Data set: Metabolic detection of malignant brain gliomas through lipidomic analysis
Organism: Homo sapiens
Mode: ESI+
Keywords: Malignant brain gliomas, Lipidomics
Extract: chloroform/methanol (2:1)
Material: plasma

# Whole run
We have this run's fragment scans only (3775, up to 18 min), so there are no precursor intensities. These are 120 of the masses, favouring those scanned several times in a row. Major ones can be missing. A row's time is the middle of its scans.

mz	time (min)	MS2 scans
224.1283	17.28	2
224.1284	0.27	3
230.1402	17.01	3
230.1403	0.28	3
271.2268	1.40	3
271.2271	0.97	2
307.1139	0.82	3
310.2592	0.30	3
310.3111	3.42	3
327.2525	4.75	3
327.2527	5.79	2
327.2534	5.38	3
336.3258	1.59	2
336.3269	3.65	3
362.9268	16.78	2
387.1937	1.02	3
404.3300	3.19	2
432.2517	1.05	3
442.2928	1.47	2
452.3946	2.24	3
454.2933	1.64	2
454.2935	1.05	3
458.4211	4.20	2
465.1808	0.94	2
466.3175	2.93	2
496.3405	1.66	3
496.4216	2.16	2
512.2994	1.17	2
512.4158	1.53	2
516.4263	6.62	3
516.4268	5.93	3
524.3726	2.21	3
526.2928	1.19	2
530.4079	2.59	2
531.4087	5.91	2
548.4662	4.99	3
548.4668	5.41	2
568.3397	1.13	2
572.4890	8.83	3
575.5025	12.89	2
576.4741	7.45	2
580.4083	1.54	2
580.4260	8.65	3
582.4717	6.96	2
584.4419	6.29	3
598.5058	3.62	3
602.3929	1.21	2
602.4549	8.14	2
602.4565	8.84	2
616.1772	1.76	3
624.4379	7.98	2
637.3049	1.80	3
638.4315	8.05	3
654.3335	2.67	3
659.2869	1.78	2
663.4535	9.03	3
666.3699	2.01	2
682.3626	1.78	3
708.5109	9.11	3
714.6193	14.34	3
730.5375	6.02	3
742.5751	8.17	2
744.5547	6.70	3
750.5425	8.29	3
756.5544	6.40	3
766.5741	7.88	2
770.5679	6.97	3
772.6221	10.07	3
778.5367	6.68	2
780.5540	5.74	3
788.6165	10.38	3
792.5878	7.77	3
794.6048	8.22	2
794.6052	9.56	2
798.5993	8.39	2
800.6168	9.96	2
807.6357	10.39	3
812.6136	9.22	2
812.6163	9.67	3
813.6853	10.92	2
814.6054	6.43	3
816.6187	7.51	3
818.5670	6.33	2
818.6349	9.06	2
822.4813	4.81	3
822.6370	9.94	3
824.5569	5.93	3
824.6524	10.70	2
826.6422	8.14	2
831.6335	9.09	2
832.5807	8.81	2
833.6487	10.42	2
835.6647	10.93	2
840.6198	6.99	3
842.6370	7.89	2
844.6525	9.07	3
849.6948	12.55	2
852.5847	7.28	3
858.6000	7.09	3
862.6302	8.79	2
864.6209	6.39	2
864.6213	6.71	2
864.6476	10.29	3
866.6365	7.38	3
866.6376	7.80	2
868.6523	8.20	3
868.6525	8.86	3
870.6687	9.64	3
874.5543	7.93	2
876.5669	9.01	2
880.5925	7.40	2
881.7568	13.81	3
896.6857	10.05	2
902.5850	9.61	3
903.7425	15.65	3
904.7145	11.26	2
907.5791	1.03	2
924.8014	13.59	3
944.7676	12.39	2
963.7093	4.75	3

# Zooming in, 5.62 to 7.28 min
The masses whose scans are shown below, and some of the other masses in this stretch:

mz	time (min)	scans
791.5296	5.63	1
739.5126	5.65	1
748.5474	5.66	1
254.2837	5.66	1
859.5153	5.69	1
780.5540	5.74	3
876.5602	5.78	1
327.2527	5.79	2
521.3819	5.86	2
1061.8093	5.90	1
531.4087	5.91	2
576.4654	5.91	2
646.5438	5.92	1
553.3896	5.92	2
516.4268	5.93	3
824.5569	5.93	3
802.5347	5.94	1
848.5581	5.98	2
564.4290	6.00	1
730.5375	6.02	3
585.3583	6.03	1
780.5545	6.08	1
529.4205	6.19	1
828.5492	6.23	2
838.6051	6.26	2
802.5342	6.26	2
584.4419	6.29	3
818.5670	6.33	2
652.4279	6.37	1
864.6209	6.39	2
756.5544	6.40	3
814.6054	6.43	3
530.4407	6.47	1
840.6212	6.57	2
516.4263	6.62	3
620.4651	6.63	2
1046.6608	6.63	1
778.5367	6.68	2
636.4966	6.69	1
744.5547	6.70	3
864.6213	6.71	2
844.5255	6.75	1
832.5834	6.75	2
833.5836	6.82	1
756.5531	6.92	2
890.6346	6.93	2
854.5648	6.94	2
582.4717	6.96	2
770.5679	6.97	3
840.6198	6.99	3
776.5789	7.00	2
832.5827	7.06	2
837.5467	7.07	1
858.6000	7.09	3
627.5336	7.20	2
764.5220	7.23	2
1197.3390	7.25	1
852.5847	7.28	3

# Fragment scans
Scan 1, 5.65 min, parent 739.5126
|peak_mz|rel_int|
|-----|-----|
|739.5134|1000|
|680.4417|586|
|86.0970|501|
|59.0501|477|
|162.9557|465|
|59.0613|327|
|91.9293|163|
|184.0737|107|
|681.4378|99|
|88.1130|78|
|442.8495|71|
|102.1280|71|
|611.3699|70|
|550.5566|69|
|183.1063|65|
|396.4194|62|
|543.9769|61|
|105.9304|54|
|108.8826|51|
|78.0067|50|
Mass differences fit C3H9N to 680.4417. Fragments with one fitting formula: 102.1280 C6H16N+, 88.1130 C5H14N+, 86.0970 C5H12N+, 59.0613 C2H7N2+, 59.0501 C3H7O+.

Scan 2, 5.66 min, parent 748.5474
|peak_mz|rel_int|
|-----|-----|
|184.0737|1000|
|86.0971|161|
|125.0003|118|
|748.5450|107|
Probably PC 32:1;O, C40H78NO9P, as [M+H]+.
Annotated peaks: 86.0971 C5H12N+; 125.0003 C2H6O4P+; 184.0737 C5H15NO4P+; 748.5450 C40H79NO9P+ (precursor)

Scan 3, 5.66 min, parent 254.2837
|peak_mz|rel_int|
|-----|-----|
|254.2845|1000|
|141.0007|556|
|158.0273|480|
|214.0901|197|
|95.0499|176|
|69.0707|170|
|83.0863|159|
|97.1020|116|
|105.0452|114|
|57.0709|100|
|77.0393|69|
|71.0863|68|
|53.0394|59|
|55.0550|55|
Fragments with one fitting formula: 97.1020 C7H13+, 83.0863 C6H11+, 71.0863 C5H11+, 69.0707 C5H9+, 57.0709 C4H9+, 55.0550 C4H7+, 53.0394 C4H5+.

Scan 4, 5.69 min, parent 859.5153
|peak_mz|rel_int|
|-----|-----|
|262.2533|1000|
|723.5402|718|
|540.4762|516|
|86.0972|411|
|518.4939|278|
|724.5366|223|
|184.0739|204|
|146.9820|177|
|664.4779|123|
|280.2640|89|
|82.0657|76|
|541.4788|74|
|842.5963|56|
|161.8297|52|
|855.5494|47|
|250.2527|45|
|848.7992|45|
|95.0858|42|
Fragments with one fitting formula: 86.0972 C5H12N+, 82.0657 C5H8N+.

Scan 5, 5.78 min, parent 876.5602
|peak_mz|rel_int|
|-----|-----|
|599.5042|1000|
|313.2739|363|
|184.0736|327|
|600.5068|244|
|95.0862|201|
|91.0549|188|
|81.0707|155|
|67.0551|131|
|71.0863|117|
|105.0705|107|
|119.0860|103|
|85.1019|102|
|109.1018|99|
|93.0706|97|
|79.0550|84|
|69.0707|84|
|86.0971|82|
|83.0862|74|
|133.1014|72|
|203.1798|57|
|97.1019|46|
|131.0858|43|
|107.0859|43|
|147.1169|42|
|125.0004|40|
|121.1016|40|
Ion formula probably C45H83NO13P+.
Annotated peaks: 67.0551 C5H7+; 69.0707 C5H9+; 71.0863 C5H11+; 79.0550 C6H7+; 81.0707 C6H9+; 83.0862 C6H11+; 85.1019 C6H13+; 91.0549 C7H7+; 93.0706 C7H9+; 95.0862 C7H11+; 97.1019 C7H13+; 105.0705 C8H9+; 107.0859 C8H11+; 109.1018 C8H13+; 119.0860 C9H11+; 121.1016 C9H13+; 125.0004 C2H6O4P+; 131.0858 C10H11+; 133.1014 C10H13+; 147.1169 C11H15+; 184.0736 C5H15NO4P+; 203.1798 C15H23+; 313.2739 C19H37O3+; 599.5042 C39H67O4+

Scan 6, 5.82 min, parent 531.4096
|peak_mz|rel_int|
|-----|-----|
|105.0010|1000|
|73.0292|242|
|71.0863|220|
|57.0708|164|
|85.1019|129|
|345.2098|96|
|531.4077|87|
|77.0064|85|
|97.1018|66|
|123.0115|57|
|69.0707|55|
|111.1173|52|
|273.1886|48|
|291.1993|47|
C30H58O5S, [M+H]+: CCCCCCCCCCCCOC(=O)CCSCCC(=O)OCCCCCCC(O)CCCCC or an isomer (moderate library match). The spectrum does not place double bonds or branches. (Organic acids and derivatives / Carboxylic acids and derivatives).
Annotated peaks: 71.0863 C5H11+; 73.0292 C3H5O2+; 77.0064 C2H5OS+; 85.1019 C6H13+; 97.1018 C7H13+; 105.0010 C3H5O2S+; 111.1173 C8H15+; 123.0115 C3H7O3S+; 273.1886 C15H29O2S+; 291.1993 C15H31O3S+; 345.2098 C18H33O4S+; 531.4077 C30H59O5S+ (precursor)

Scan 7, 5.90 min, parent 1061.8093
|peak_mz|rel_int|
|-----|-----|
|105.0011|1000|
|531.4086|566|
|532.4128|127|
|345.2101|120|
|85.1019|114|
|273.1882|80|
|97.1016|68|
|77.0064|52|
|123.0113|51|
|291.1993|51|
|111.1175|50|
Comes out with scan 6, and the two masses fit one molecule, C30H58O5S, as [M+H]+ there and [2M+H]+ here. That would make the ion C60H117O10S2+.
Annotated peaks: 77.0064 C2H5OS+; 85.1019 C6H13+; 97.1016 C7H13+; 105.0011 C3H5O2S+; 111.1175 C8H15+; 123.0113 C3H7O3S+; 273.1882 C15H29O2S+; 291.1993 C15H31O3S+; 345.2101 C18H33O4S+

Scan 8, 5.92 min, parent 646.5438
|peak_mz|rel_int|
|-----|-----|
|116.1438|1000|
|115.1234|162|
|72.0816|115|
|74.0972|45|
Fragments with one fitting formula: 116.1438 C7H18N+, 115.1234 C6H15N2+, 72.0816 C4H10N+.

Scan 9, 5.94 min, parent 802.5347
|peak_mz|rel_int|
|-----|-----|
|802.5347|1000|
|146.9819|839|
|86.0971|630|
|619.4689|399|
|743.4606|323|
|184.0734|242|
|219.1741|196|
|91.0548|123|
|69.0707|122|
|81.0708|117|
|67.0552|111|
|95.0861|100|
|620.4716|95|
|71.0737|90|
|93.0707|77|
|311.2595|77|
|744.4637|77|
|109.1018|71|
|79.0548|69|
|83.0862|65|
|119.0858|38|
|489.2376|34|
Composition C44H78NNaO8P+; not identified further. Likely class: Glycerophospholipids.
Annotated peaks: 67.0552 C5H7+; 69.0707 C5H9+; 79.0548 C6H7+; 81.0708 C6H9+; 83.0862 C6H11+; 86.0971 C5H12N+; 91.0548 C7H7+; 93.0707 C7H9+; 95.0861 C7H11+; 109.1018 C8H13+; 119.0858 C9H11+; 146.9819 C2H5NaO4P+; 311.2595 C19H35O3+; 489.2376 C25H39NaO6P+; 802.5347 C44H78NNaO8P+ (precursor)

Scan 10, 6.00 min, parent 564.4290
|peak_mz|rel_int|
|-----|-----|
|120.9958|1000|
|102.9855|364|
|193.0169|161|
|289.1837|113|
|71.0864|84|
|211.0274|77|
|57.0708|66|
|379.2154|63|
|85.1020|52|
Tentatively Propanoic acid, 3,3'-sulfonylbis-, didodecyl ester, CCCCCCCCCCCCOC(=O)CCS(=O)(=O)CCC(=O)OCCCCCCCCCCCC or a related isomer (C30H58O6S, [M+NH4]+). Likely class: Carboxylic acids and derivatives.
Annotated peaks: 57.0708 C4H9+; 71.0864 C5H11+; 85.1020 C6H13+; 102.9855 C3H3O2S+; 120.9958 C3H5O3S+; 193.0169 C6H9O5S+; 211.0274 C6H11O6S+; 289.1837 C15H29O3S+; 379.2154 C18H35O6S+

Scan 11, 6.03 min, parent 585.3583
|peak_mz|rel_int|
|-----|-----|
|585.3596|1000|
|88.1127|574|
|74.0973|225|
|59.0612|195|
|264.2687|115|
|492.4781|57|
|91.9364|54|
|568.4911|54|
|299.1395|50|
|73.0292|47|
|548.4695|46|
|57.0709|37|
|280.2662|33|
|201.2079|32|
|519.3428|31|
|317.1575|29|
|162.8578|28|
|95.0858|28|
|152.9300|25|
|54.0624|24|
Appears at about the same time as scan 10, and the two masses fit one molecule, C30H58O6S, as [M+NH4]+ there and [M+K]+ here. That would make the ion C30H58KO6S+.

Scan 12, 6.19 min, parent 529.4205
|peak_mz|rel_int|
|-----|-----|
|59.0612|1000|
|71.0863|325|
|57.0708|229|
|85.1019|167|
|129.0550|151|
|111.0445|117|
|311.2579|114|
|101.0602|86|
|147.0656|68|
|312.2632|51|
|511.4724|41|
Ion formula probably C29H57N2O6+. This ion alone may not settle the call.
Annotated peaks: 57.0708 C4H9+; 59.0612 C2H7N2+; 71.0863 C5H11+; 85.1019 C6H13+; 101.0602 C5H9O2+; 111.0445 C6H7O2+; 129.0550 C6H9O3+; 147.0656 C6H11O4+; 311.2579 C19H35O3+

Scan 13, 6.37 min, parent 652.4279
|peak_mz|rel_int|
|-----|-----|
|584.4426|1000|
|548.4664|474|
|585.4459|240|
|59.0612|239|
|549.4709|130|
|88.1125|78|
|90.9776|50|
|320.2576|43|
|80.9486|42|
Fragments with one fitting formula: 88.1125 C5H14N+, 59.0612 C2H7N2+.

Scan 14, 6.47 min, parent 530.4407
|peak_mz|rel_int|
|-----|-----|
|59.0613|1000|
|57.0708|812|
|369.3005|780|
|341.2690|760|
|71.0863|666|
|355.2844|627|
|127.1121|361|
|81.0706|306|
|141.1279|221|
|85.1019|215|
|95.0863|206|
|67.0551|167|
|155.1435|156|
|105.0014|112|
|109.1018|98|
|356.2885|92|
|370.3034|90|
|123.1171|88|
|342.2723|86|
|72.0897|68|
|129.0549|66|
Composition C30H60NO6+; not identified further. Likely class: Glycerolipids.
Annotated peaks: 57.0708 C4H9+; 67.0551 C5H7+; 71.0863 C5H11+; 81.0706 C6H9+; 85.1019 C6H13+; 95.0863 C7H11+; 109.1018 C8H13+; 123.1171 C9H15+; 127.1121 C8H15O+; 129.0549 C6H9O3+; 141.1279 C9H17O+; 155.1435 C10H19O+; 341.2690 C20H37O4+; 355.2844 C21H39O4+; 369.3005 C22H41O4+

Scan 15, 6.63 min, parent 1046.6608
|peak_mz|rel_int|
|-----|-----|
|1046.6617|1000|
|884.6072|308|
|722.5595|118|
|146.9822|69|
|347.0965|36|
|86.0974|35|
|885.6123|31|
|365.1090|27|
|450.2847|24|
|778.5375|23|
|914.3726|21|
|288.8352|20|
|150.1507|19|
Tentatively iGb3Cer d18:1/16:0, CCCCCCCCCCCCCC=CC(O)C(COC1OC(CO)C(OC2OC(CO)C(O)C(OC3OC(CO)C(O)C(O)C3O)C2O)C(O)C1O)NC(=O)CCCCCCCCCCCCCCC or a related isomer (C52H97NO18, [M+Na]+). Likely class: Sphingolipids.
Ranked candidates for C52H97NO18 [M+Na]+: iGb3Cer d18:1/16:0, CCCCCCCCCCCCCC=CC(O)C(COC1OC(CO)C(OC2OC(CO)C(O)C(OC3OC(CO)C(O)C(O)C3O)C2O)C(O)C1O)NC(=O)CCCCCCCCCCCCCCC (0.08); CCCCCCCCCCCCCC=CC(O)C(COC1OC(CO)C(OC2OC(CO)C(OC3OC(CO)C(O)C(O)C3O)C(O)C2O)C(O)C1O)NC(=O)CCCCCCCCCCCCCCC (0.07); CCCCCCCCCCCCC=CC(O)C(COC1OC(CO)C(OC2OC(CO)C(OC3OC(CO)C(O)C(O)C3O)C(O)C2O)C(O)C1O)NC(=O)CCCCCCCCCCCCCCCC (0.04); CCCCCCCCCCCCCCC=CC(O)C(COC1OC(CO)C(OC2OC(CO)C(OC3OC(CO)C(O)C(O)C3O)C(O)C2O)C(O)C1O)NC(=O)CCCCCCCCCCCCCC (0.03); something else (0.78)
Annotated peaks: 86.0974 C5H12N+; 347.0965 C12H20NaO10+; 884.6072 C46H87NNaO13+; 1046.6617 C52H97NNaO18+ (precursor)

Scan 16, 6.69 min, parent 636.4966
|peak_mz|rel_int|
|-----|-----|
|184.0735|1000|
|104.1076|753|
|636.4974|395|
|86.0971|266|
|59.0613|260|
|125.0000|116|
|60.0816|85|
A weak lead: LPC 26:0, C34H70NO7P, [M+H]+.
Annotated peaks: 60.0816 C3H10N+; 86.0971 C5H12N+; 104.1076 C5H14NO+; 125.0000 C2H6O4P+; 184.0735 C5H15NO4P+; 636.4974 C34H71NO7P+ (precursor)

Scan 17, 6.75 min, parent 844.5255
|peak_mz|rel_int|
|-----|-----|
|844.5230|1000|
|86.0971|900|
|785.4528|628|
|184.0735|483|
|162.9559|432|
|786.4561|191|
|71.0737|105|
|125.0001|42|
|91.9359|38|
Probably PC 38:6, C46H80NO8P, as [M+K]+. This ion alone may not settle the call.
Annotated peaks: 86.0971 C5H12N+; 162.9559 C2H5KO4P+; 785.4528 C43H71KO8P+ loss of C3H9N; 844.5230 C46H80KNO8P+ (precursor)

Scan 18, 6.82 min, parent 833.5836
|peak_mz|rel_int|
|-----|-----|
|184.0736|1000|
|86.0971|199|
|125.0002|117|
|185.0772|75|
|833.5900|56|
A weak lead: PC 40:7, C48H82NO8P, [M+H]+. The selected precursor is its M+1 isotope peak.

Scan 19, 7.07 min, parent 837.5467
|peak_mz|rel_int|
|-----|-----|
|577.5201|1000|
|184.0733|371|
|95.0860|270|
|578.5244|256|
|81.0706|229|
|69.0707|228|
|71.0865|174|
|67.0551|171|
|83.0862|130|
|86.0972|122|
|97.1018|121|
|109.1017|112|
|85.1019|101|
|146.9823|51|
Fragments with one fitting formula: 109.1017 C8H13+, 97.1018 C7H13+, 95.0860 C7H11+, 86.0972 C5H12N+, 85.1019 C6H13+, 83.0862 C6H11+, 81.0706 C6H9+, 71.0865 C5H11+, 69.0707 C5H9+, 67.0551 C5H7+.

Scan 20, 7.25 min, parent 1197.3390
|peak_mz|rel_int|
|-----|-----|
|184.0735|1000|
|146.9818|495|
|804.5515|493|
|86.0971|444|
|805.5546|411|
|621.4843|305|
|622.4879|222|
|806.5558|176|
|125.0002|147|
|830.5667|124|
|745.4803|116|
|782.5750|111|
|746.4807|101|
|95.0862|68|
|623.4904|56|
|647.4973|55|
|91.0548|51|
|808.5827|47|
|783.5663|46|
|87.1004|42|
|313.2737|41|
Fragments with one fitting formula: 95.0862 C7H11+, 91.0548 C7H7+, 86.0971 C5H12N+.

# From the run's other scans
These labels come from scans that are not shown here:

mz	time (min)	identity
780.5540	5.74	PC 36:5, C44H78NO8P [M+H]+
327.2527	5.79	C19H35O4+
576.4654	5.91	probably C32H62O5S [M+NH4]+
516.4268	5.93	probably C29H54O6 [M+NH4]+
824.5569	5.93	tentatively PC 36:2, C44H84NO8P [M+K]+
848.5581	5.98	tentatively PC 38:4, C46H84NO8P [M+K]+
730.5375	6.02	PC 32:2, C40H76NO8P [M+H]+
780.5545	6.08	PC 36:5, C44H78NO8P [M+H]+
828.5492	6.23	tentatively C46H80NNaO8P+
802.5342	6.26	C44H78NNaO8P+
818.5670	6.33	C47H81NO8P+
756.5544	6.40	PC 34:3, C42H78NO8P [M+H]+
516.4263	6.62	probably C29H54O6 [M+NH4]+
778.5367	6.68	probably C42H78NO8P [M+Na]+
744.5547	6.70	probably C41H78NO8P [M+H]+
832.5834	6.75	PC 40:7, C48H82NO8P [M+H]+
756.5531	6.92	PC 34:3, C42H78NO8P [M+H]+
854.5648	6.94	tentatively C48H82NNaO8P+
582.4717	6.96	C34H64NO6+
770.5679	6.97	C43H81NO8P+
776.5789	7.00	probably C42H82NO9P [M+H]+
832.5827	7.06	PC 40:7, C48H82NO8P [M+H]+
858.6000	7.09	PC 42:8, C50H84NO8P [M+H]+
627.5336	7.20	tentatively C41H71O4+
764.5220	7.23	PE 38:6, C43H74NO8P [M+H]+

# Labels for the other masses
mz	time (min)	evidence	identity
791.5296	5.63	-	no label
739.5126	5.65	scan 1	no label
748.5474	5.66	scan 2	likely PC 32:1;O, C40H78NO9P [M+H]+
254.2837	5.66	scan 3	no label
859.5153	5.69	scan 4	no label
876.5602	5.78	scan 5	tentatively C45H83NO13P+
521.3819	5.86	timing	probably [M+Na]+ of the molecule that gives 516.4268 (C29H54O6)
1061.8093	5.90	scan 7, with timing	probably [2M+H]+ of the molecule that gives 531.4087 (tentatively CCCCCCCCCCCCOC(=O)CCSCCC(=O)OCCCCCCC(O)CCCCC or an isomer), usually a lab contaminant
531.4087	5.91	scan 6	tentatively CCCCCCCCCCCCOC(=O)CCSCCC(=O)OCCCCCCC(O)CCCCC or an isomer, C30H58O5S [M+H]+, usually a lab contaminant
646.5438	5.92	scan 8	no label
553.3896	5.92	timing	probably [M+Na]+ of the molecule that gives 531.4087 (tentatively CCCCCCCCCCCCOC(=O)CCSCCC(=O)OCCCCCCC(O)CCCCC or an isomer), usually a lab contaminant
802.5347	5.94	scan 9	C44H78NNaO8P+
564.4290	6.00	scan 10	tentatively Propanoic acid, 3,3'-sulfonylbis-, didodecyl ester or an isomer, C30H58O6S [M+NH4]+, usually a lab contaminant
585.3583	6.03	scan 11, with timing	probably [M+K]+ of the molecule that gives 564.4290 (C30H58O6S), usually a lab contaminant
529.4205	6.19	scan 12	tentatively C29H57N2O6+
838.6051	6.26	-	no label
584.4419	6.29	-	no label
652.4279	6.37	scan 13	no label
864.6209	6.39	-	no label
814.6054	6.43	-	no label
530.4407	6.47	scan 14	C30H60NO6+
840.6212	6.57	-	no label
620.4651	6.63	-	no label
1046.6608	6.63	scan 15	tentatively iGb3Cer d18:1/16:0 or an isomer, C52H97NO18 [M+Na]+
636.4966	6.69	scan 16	tentatively LPC 26:0, C34H70NO7P [M+H]+
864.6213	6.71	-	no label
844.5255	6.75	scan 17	likely PC 38:6, C46H80NO8P [M+K]+
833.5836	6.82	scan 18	perhaps an isotope peak of C48H83NO8P+
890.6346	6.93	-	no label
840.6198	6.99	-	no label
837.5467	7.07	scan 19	no label
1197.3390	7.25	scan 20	no label
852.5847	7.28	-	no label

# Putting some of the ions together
- At 5.91 min, 3 masses probably come from one molecule, tentatively CCCCCCCCCCCCOC(=O)CCSCCC(=O)OCCCCCCC(O)CCCCC or an isomer (C30H58O5S), usually a lab contaminant: 531.4087 [M+H]+, 553.3896 [M+Na]+ and 1061.8093 [2M+H]+.
- At 5.93 min, 2 masses probably come from one molecule, C29H54O6: 516.4268 [M+NH4]+ and 521.3819 [M+Na]+.
- At 6.00 min, 2 masses probably come from one molecule, tentatively Propanoic acid, 3,3'-sulfonylbis-, didodecyl ester or an isomer (C30H58O6S), usually a lab contaminant: 564.4290 [M+NH4]+ and 585.3583 [M+K]+.